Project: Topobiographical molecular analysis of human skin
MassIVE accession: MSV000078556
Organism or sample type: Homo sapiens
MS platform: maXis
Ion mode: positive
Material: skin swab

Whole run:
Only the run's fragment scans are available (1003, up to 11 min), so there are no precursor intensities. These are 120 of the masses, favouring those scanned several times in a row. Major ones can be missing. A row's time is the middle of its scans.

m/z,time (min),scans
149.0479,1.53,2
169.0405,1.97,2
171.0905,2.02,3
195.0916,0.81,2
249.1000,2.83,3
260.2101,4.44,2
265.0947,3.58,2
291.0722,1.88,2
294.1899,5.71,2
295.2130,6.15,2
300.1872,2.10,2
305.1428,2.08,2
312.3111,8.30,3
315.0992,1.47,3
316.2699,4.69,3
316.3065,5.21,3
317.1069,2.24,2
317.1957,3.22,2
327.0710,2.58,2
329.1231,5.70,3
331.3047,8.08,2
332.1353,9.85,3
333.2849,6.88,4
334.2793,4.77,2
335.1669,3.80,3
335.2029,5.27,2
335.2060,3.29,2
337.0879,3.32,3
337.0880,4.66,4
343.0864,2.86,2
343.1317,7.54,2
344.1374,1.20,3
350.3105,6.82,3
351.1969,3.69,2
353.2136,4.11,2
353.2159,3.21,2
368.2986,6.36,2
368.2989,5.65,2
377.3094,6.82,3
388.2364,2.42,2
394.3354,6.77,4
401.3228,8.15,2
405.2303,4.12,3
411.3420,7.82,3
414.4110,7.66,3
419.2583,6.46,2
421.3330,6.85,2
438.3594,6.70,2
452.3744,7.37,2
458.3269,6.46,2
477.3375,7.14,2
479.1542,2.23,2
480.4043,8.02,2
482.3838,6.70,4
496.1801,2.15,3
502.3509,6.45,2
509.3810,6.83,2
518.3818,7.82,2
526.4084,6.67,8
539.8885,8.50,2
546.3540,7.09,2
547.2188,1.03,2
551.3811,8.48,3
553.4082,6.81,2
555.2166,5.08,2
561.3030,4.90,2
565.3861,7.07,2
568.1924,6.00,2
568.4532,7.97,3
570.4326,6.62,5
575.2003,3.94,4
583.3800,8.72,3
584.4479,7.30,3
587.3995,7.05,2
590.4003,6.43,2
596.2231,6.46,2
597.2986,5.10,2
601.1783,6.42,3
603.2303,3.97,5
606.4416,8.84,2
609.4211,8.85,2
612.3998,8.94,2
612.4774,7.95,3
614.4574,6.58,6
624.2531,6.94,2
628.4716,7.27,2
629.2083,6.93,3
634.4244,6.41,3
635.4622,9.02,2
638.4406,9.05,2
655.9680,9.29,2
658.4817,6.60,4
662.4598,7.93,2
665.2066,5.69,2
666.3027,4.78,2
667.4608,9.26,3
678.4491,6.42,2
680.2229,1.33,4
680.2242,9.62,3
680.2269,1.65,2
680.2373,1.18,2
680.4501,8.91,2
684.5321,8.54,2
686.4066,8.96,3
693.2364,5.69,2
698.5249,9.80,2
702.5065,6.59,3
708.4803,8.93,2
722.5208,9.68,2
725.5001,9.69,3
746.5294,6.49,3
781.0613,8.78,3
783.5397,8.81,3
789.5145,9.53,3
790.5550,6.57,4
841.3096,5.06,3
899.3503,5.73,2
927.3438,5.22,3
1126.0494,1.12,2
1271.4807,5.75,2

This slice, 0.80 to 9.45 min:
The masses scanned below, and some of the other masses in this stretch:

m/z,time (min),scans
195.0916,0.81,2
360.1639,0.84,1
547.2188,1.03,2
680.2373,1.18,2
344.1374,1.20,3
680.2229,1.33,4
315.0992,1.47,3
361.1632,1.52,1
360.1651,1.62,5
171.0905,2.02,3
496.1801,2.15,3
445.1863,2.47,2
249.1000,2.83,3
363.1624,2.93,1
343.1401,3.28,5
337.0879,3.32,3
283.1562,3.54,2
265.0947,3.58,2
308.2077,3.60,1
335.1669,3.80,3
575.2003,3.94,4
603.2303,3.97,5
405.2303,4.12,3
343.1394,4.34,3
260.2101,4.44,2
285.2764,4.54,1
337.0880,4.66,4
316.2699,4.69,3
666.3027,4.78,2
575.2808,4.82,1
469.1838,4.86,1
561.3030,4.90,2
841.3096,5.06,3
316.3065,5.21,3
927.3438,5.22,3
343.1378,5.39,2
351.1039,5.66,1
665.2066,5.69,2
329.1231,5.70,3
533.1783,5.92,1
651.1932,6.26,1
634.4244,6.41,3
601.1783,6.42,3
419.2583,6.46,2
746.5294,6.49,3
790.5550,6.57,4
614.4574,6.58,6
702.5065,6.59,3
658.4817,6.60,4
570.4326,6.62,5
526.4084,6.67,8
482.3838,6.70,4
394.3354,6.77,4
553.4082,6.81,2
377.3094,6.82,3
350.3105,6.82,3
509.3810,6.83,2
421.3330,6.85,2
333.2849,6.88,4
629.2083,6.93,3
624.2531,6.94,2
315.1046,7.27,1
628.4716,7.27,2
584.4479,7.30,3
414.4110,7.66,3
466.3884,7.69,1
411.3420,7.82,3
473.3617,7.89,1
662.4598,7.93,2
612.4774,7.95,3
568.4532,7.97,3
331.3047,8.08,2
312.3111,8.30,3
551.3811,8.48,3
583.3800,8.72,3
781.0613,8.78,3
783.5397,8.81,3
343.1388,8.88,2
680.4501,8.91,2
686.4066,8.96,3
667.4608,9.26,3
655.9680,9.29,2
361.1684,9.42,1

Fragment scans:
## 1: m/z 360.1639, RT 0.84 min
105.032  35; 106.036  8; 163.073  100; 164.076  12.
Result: Ion C16H26NO8+, likely [M+NH4]+ of C16H22O8; structure open. This scan alone may not settle the call. Estimated probability 0.73.
Peak formulas, by exact mass: 163.073 = C10H11O2+ (loss of C6H15NO6); 105.032 = C7H5O+

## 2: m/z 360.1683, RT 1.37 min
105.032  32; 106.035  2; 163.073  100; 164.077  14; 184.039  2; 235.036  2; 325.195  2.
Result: Tentative composition C16H26NO8+. This scan alone may not settle the call. Estimated probability 0.65.
Peak formulas, by exact mass: 163.073 = C10H11O2+ (loss of C6H15NO6); 105.032 = C7H5O+

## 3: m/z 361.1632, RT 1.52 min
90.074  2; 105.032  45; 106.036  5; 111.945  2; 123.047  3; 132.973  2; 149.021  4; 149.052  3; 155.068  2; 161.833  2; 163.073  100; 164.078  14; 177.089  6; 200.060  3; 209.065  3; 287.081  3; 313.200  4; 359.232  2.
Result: Tentative composition C20H25O6+. This ion alone may not settle the call. Estimated probability 0.75.
Peak formulas, by exact mass: 177.089 = C11H13O2+ (loss of C9H12O4); 163.073 = C10H11O2+ (loss of C10H14O4); 105.032 = C7H5O+

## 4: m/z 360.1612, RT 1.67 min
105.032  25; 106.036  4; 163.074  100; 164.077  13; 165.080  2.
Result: Ion C16H26NO8+, likely [M+NH4]+ of C16H22O8; structure open. This scan alone may not settle the call. Estimated probability 0.72.
Peak formulas, by exact mass: 163.074 = C10H11O2+ (loss of C6H15NO6); 105.032 = C7H5O+

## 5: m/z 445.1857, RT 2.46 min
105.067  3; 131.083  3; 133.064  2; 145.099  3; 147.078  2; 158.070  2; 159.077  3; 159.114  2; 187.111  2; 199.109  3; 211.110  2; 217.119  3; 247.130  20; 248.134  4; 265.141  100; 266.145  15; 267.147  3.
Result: Tentative composition C22H30NaO8+. This scan alone may not settle the call. Estimated probability 0.67.

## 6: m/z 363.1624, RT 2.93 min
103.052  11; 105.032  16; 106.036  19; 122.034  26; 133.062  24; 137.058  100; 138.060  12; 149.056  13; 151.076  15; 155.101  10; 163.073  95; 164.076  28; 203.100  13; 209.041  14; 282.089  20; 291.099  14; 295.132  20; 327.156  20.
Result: Tentative composition C20H24FO5+. This scan alone may not settle the call. Estimated probability 0.76.
Peak formulas, by exact mass: 291.099 = C16H16FO4+ (loss of C4H8O); 209.041 = C10H9O5+ (loss of C10H15F); 163.073 = C10H11O2+; 133.062 = C9H9O+; 105.032 = C7H5O+; 103.052 = C8H7+

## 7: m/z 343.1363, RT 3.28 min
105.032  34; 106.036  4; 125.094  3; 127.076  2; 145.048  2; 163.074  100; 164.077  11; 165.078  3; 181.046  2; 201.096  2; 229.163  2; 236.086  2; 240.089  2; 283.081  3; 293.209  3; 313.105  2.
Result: Tentative composition C16H23O8+. Estimated probability 0.65.
Peak formulas, by exact mass: 163.074 = C10H11O2+ (loss of C6H12O6); 105.032 = C7H5O+
Candidates for C16H22O8 [M+H]+, with the chance of each: O=C(OCCCOC1OC(CO)C(O)C(O)C1O)c1ccccc1 (in silico) (10%); not listed (90%)

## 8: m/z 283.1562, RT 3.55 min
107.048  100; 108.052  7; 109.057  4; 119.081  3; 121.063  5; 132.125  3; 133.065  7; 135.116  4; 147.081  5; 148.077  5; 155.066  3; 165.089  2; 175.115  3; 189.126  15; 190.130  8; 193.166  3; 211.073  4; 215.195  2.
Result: Tentative composition C15H23O5+. Estimated probability 0.61.
Peak formulas, by exact mass: 189.126 = C13H17O+ (loss of C2H6O4); 147.081 = C10H11O+ (loss of C5H12O4); 133.065 = C9H9O+ (loss of C6H14O4); 121.063 = C8H9O+ (loss of C7H14O4); 107.048 = C7H7O+ (loss of C8H16O4)

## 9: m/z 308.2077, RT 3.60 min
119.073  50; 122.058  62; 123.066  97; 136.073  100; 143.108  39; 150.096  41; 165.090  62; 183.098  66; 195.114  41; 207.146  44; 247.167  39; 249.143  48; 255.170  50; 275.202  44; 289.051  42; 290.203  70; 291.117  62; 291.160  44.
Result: Tentative composition C14H30NO6+. This scan alone may not settle the call.

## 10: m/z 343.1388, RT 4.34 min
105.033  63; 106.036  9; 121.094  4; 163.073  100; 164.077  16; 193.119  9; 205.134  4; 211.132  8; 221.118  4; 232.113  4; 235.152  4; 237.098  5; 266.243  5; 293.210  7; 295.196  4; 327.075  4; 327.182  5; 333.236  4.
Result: Tentative composition C16H23O8+. This ion alone may not settle the call. Estimated probability 0.66.
Peak formulas, by exact mass: 237.098 = C9H17O7+ (loss of C7H6O); 211.132 = C12H19O3+ (loss of C4H4O5); 163.073 = C10H11O2+ (loss of C6H12O6); 105.033 = C7H5O+

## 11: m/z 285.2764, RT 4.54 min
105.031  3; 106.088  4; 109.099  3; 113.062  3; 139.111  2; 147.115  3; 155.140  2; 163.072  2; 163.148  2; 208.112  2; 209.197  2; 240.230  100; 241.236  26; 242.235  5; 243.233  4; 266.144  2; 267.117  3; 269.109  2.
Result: Tentative composition C18H37O2+. This scan alone may not settle the call.

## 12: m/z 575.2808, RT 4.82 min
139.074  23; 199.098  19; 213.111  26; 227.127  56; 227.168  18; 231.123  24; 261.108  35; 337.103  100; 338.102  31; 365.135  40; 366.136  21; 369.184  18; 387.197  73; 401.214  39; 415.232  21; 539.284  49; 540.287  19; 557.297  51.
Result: Tentative composition C27H39N6O8+. The call may need more than this one scan. Estimated probability 0.71.
Peak formulas, by exact mass: 366.136 = C15H20N5O6+; 338.102 = C19H16NO5+; 139.074 = C8H11O2+
Candidates for C27H38N6O8 [M+H]+, with the chance of each: CC(NC(=O)CNC(=O)C1CCCN1C(=O)C1CCCN1C(=O)C(N)Cc1ccccc1)C(=O)NC(CO)C(=O)O (in silico) (9%); NC(=O)CCC(NC(=O)C1CCCN1C(=O)C1CCCN1C(=O)C(N)Cc1ccccc1)C(=O)NC(CO)C(=O)O (5%); not listed (86%)

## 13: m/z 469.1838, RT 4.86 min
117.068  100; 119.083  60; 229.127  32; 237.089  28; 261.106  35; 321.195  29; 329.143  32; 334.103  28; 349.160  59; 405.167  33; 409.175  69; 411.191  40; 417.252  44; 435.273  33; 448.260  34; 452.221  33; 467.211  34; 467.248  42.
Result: Tentative composition C24H30NaO8+. This scan alone may not settle the call.

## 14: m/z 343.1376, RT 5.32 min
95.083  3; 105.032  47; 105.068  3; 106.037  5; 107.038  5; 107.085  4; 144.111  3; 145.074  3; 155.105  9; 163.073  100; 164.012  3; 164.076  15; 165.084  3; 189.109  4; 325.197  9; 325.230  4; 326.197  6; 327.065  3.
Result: Tentative composition C16H23O8+. Estimated probability 0.65.
Peak formulas, by exact mass: 163.073 = C10H11O2+ (loss of C6H12O6); 155.105 = C9H15O2+ (loss of C7H8O6); 107.085 = C8H11+; 105.032 = C7H5O+
Candidates for C16H22O8 [M+H]+, with the chance of each: O=C(OCCCOC1OC(CO)C(O)C(O)C1O)c1ccccc1 (in silico) (10%); not listed (90%)

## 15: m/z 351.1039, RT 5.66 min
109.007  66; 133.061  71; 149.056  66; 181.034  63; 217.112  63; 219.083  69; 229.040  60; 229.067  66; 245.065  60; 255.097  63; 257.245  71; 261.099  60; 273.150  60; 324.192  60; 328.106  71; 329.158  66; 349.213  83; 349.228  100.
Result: Tentative composition C16H16N4NaO4+. This ion alone may not settle the call.

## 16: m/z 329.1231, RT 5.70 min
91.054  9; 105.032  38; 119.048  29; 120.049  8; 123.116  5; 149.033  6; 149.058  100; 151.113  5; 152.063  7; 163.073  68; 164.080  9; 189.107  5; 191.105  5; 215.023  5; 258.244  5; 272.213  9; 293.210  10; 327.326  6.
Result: Tentative composition C16H17N4O4+. This scan alone may not settle the call. Estimated probability 0.66.
Peak formulas, by exact mass: 191.105 = C12H15O2+ (loss of C4H2N4O2); 164.080 = C8H10N3O+ (loss of C8H7NO3); 163.073 = C10H11O2+ (loss of C6H6N4O2); 149.058 = C9H9O2+ (loss of C7H8N4O2); 149.033 = C7H5N2O2+ (loss of C9H12N2O2); 119.048 = C8H7O+; 105.032 = C7H5O+; 91.054 = C7H7+

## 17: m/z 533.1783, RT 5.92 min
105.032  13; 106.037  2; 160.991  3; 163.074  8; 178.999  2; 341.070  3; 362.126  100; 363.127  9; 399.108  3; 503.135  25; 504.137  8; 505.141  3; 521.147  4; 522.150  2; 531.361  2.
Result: Tentative composition C30H29O9+. This ion alone may not settle the call. Estimated probability 0.65.
Peak formulas, by exact mass: 503.135 = C28H23O9+ (loss of C2H6); 163.074 = C10H11O2+; 105.032 = C7H5O+

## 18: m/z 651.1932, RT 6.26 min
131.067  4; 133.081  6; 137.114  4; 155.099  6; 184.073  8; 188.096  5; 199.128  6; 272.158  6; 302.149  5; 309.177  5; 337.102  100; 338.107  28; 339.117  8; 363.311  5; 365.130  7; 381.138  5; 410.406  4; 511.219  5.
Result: Tentative composition C30H35O16+. Estimated probability 0.58.
Peak formulas, by exact mass: 381.138 = C15H25O11+; 365.130 = C11H25O13+

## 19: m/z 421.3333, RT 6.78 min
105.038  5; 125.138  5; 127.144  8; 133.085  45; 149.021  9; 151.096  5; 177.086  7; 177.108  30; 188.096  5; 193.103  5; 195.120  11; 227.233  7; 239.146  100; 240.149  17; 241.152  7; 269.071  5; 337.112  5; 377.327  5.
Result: Tentative composition C26H45O4+. This scan alone may not settle the call. Some main peaks are unassigned, so the spectrum may be mixed.

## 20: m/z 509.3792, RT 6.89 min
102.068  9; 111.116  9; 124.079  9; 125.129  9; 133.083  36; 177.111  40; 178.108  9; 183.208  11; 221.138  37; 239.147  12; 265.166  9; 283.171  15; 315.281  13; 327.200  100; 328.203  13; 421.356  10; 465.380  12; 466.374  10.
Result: Tentative composition C30H53O6+. This scan alone may not settle the call.

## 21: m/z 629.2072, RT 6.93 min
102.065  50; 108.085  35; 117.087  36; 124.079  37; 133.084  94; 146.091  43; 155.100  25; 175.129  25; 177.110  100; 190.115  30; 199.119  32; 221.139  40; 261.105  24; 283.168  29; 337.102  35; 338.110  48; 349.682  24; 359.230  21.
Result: Tentative composition C26H38NaO16+. This ion alone may not settle the call.

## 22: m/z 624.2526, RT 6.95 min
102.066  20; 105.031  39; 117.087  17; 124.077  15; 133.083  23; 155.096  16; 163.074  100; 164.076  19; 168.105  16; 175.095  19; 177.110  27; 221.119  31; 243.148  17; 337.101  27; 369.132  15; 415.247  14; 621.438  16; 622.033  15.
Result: Tentative composition C26H42NO16+. This scan alone may not settle the call. Estimated probability 0.78.
Peak formulas, by exact mass: 337.101 = C20H17O5+; 177.110 = C8H17O4+; 175.095 = C8H15O4+; 163.074 = C10H11O2+; 105.031 = C7H5O+

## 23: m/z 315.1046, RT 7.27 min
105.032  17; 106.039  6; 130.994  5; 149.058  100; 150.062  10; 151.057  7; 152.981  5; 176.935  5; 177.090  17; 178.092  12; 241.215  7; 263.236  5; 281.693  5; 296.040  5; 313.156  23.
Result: Tentative composition C14H19O8+. Possibly formed in the source. Estimated probability 0.70.
Peak formulas, by exact mass: 177.090 = C11H13O2+ (loss of C3H6O6); 149.058 = C9H9O2+ (loss of C5H10O6); 105.032 = C7H5O+

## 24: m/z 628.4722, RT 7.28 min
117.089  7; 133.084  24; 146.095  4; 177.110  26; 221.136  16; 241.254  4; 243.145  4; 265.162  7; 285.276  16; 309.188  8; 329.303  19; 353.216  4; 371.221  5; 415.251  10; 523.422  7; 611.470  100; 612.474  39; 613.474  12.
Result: Tentative composition C34H66N3O5S+. Estimated probability 0.50.
Peak formulas, by exact mass: 415.251 = C22H39O5S+; 371.221 = C20H35O4S+; 329.303 = C20H41O3+; 309.188 = C18H29O2S+; 285.276 = C18H37O2+; 265.162 = C16H25OS+
Candidates for C34H65N3O5S [M+H]+, with the chance of each: Squalamine, CC(C)C(CCC(C)C1CCC2C3C(O)CC4CC(NCCCNCCCCN)CCC4(C)C3CCC12C)OS(=O)(=O)O (36%); not listed (64%)

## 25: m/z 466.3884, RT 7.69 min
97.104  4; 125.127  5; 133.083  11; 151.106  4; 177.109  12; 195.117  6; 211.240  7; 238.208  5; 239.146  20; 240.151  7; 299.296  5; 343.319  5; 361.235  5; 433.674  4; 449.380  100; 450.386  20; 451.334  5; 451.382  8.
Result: Tentative composition C28H52NO4+. This ion alone may not settle the call. Estimated probability 0.56.
Peak formulas, by exact mass: 343.319 = C21H43O3+ (loss of C7H9NO); 299.296 = C19H39O2+ (loss of C9H13NO2); 211.240 = C15H31+; 195.117 = C15H15+

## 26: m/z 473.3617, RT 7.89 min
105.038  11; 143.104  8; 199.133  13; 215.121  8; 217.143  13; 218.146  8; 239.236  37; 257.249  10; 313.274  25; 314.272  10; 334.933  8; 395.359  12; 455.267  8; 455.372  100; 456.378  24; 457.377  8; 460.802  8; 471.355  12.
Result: Tentative composition C30H49O4+. Some main peaks are unassigned, so the spectrum may be mixed.

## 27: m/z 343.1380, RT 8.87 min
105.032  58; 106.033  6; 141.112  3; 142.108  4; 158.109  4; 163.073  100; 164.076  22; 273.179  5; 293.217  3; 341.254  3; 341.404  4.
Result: Tentative composition C16H23O8+. Estimated probability 0.65.
Peak formulas, by exact mass: 163.073 = C10H11O2+ (loss of C6H12O6); 105.032 = C7H5O+
Candidates for C16H22O8 [M+H]+, with the chance of each: O=C(OCCCOC1OC(CO)C(O)C(O)C1O)c1ccccc1 (in silico) (10%); not listed (90%)

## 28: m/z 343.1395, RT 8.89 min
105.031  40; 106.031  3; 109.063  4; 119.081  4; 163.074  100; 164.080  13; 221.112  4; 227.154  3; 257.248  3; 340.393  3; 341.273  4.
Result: Tentative composition C16H23O8+. This scan alone may not settle the call. Estimated probability 0.72.
Peak formulas, by exact mass: 163.074 = C10H11O2+ (loss of C6H12O6)

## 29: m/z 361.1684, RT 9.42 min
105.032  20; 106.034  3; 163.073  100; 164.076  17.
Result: Ion C16H26NO8+, likely [M+NH4]+ of C16H22O8; structure open. What was isolated is the M+1 isotope of that ion. Estimated probability 0.75.

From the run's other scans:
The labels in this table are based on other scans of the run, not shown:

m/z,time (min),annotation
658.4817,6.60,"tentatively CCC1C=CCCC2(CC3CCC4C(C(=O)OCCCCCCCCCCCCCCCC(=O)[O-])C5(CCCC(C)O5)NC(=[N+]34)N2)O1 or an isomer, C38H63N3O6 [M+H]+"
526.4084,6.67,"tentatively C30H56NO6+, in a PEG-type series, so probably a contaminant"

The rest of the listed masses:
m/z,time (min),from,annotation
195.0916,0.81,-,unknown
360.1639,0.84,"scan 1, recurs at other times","probably C16H22O8 [M+NH4]+ (perhaps background, or a peak's tail)"
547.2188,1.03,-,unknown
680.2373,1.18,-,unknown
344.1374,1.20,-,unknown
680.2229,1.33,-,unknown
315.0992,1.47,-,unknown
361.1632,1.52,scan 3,tentatively C20H25O6+
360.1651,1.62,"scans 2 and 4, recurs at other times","probably C16H22O8 [M+NH4]+ (perhaps background, or a peak's tail)"
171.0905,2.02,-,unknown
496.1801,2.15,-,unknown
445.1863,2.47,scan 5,tentatively C22H30NaO8+
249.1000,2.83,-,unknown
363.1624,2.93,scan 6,tentatively C20H24FO5+
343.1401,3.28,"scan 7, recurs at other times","tentatively C16H23O8+ (perhaps background, or a peak's tail)"
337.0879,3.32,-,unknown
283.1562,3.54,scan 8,tentatively C15H23O5+
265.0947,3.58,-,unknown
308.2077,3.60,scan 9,tentatively C14H30NO6+
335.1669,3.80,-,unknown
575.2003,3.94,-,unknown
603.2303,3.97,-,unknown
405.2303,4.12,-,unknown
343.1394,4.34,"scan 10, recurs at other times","tentatively C16H23O8+ (perhaps background, or a peak's tail)"
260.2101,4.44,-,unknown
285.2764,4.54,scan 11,tentatively C18H37O2+
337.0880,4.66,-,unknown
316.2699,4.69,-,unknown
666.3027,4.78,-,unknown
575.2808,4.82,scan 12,tentatively C27H39N6O8+
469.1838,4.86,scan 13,tentatively C24H30NaO8+
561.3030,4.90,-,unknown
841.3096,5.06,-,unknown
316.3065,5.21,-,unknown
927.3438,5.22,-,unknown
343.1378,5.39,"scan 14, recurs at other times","tentatively C16H23O8+ (perhaps background, or a peak's tail)"
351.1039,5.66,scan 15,tentatively C16H16N4NaO4+
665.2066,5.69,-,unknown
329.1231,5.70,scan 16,tentatively C16H17N4O4+
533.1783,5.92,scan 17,tentatively C30H29O9+
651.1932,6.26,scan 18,tentatively C30H35O16+
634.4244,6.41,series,"likely an ethoxylated polymer, in a series 44.026 Da apart in neutral mass"
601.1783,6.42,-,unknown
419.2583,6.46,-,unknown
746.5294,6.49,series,"likely an ethoxylated polymer, in a series 44.026 Da apart in neutral mass"
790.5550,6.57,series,"likely an ethoxylated polymer, in a series 44.026 Da apart in neutral mass"
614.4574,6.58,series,"likely an ethoxylated polymer, in a series 44.026 Da apart in neutral mass"
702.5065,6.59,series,"likely an ethoxylated polymer, in a series 44.026 Da apart in neutral mass"
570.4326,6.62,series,"likely an ethoxylated polymer, in a series 44.026 Da apart in neutral mass"
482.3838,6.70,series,"likely an ethoxylated polymer, in a series 44.026 Da apart in neutral mass"
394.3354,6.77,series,"likely an ethoxylated polymer, in a series 44.026 Da apart in neutral mass"
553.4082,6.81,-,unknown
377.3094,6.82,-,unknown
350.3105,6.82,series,"likely an ethoxylated polymer, in a series 44.026 Da apart in neutral mass"
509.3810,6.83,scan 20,tentatively C30H53O6+
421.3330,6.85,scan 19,tentatively C26H45O4+ (the spectrum may be mixed)
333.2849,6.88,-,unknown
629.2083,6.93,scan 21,tentatively C26H38NaO16+
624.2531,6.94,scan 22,tentatively C26H42NO16+
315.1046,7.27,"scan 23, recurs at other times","tentatively C14H19O8+ (perhaps background, or a peak's tail)"
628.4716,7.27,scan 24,tentatively C34H66N3O5S+
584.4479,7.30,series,"likely an ethoxylated polymer, in a series 44.026 Da apart in neutral mass"
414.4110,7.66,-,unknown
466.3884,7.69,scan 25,tentatively C28H52NO4+
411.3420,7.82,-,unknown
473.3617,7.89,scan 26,tentatively C30H49O4+ (the spectrum may be mixed)
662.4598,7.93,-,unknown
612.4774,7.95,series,"likely an ethoxylated polymer, in a series 44.026 Da apart in neutral mass"
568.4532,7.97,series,"likely an ethoxylated polymer, in a series 44.026 Da apart in neutral mass"
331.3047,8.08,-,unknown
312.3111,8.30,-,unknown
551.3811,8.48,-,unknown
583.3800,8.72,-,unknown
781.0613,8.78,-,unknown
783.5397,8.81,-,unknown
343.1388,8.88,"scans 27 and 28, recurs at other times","tentatively C16H23O8+ (perhaps background, or a peak's tail)"
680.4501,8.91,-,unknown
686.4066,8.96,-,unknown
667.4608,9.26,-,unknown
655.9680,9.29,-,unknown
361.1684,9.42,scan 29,perhaps an isotope peak of C16H26NO8+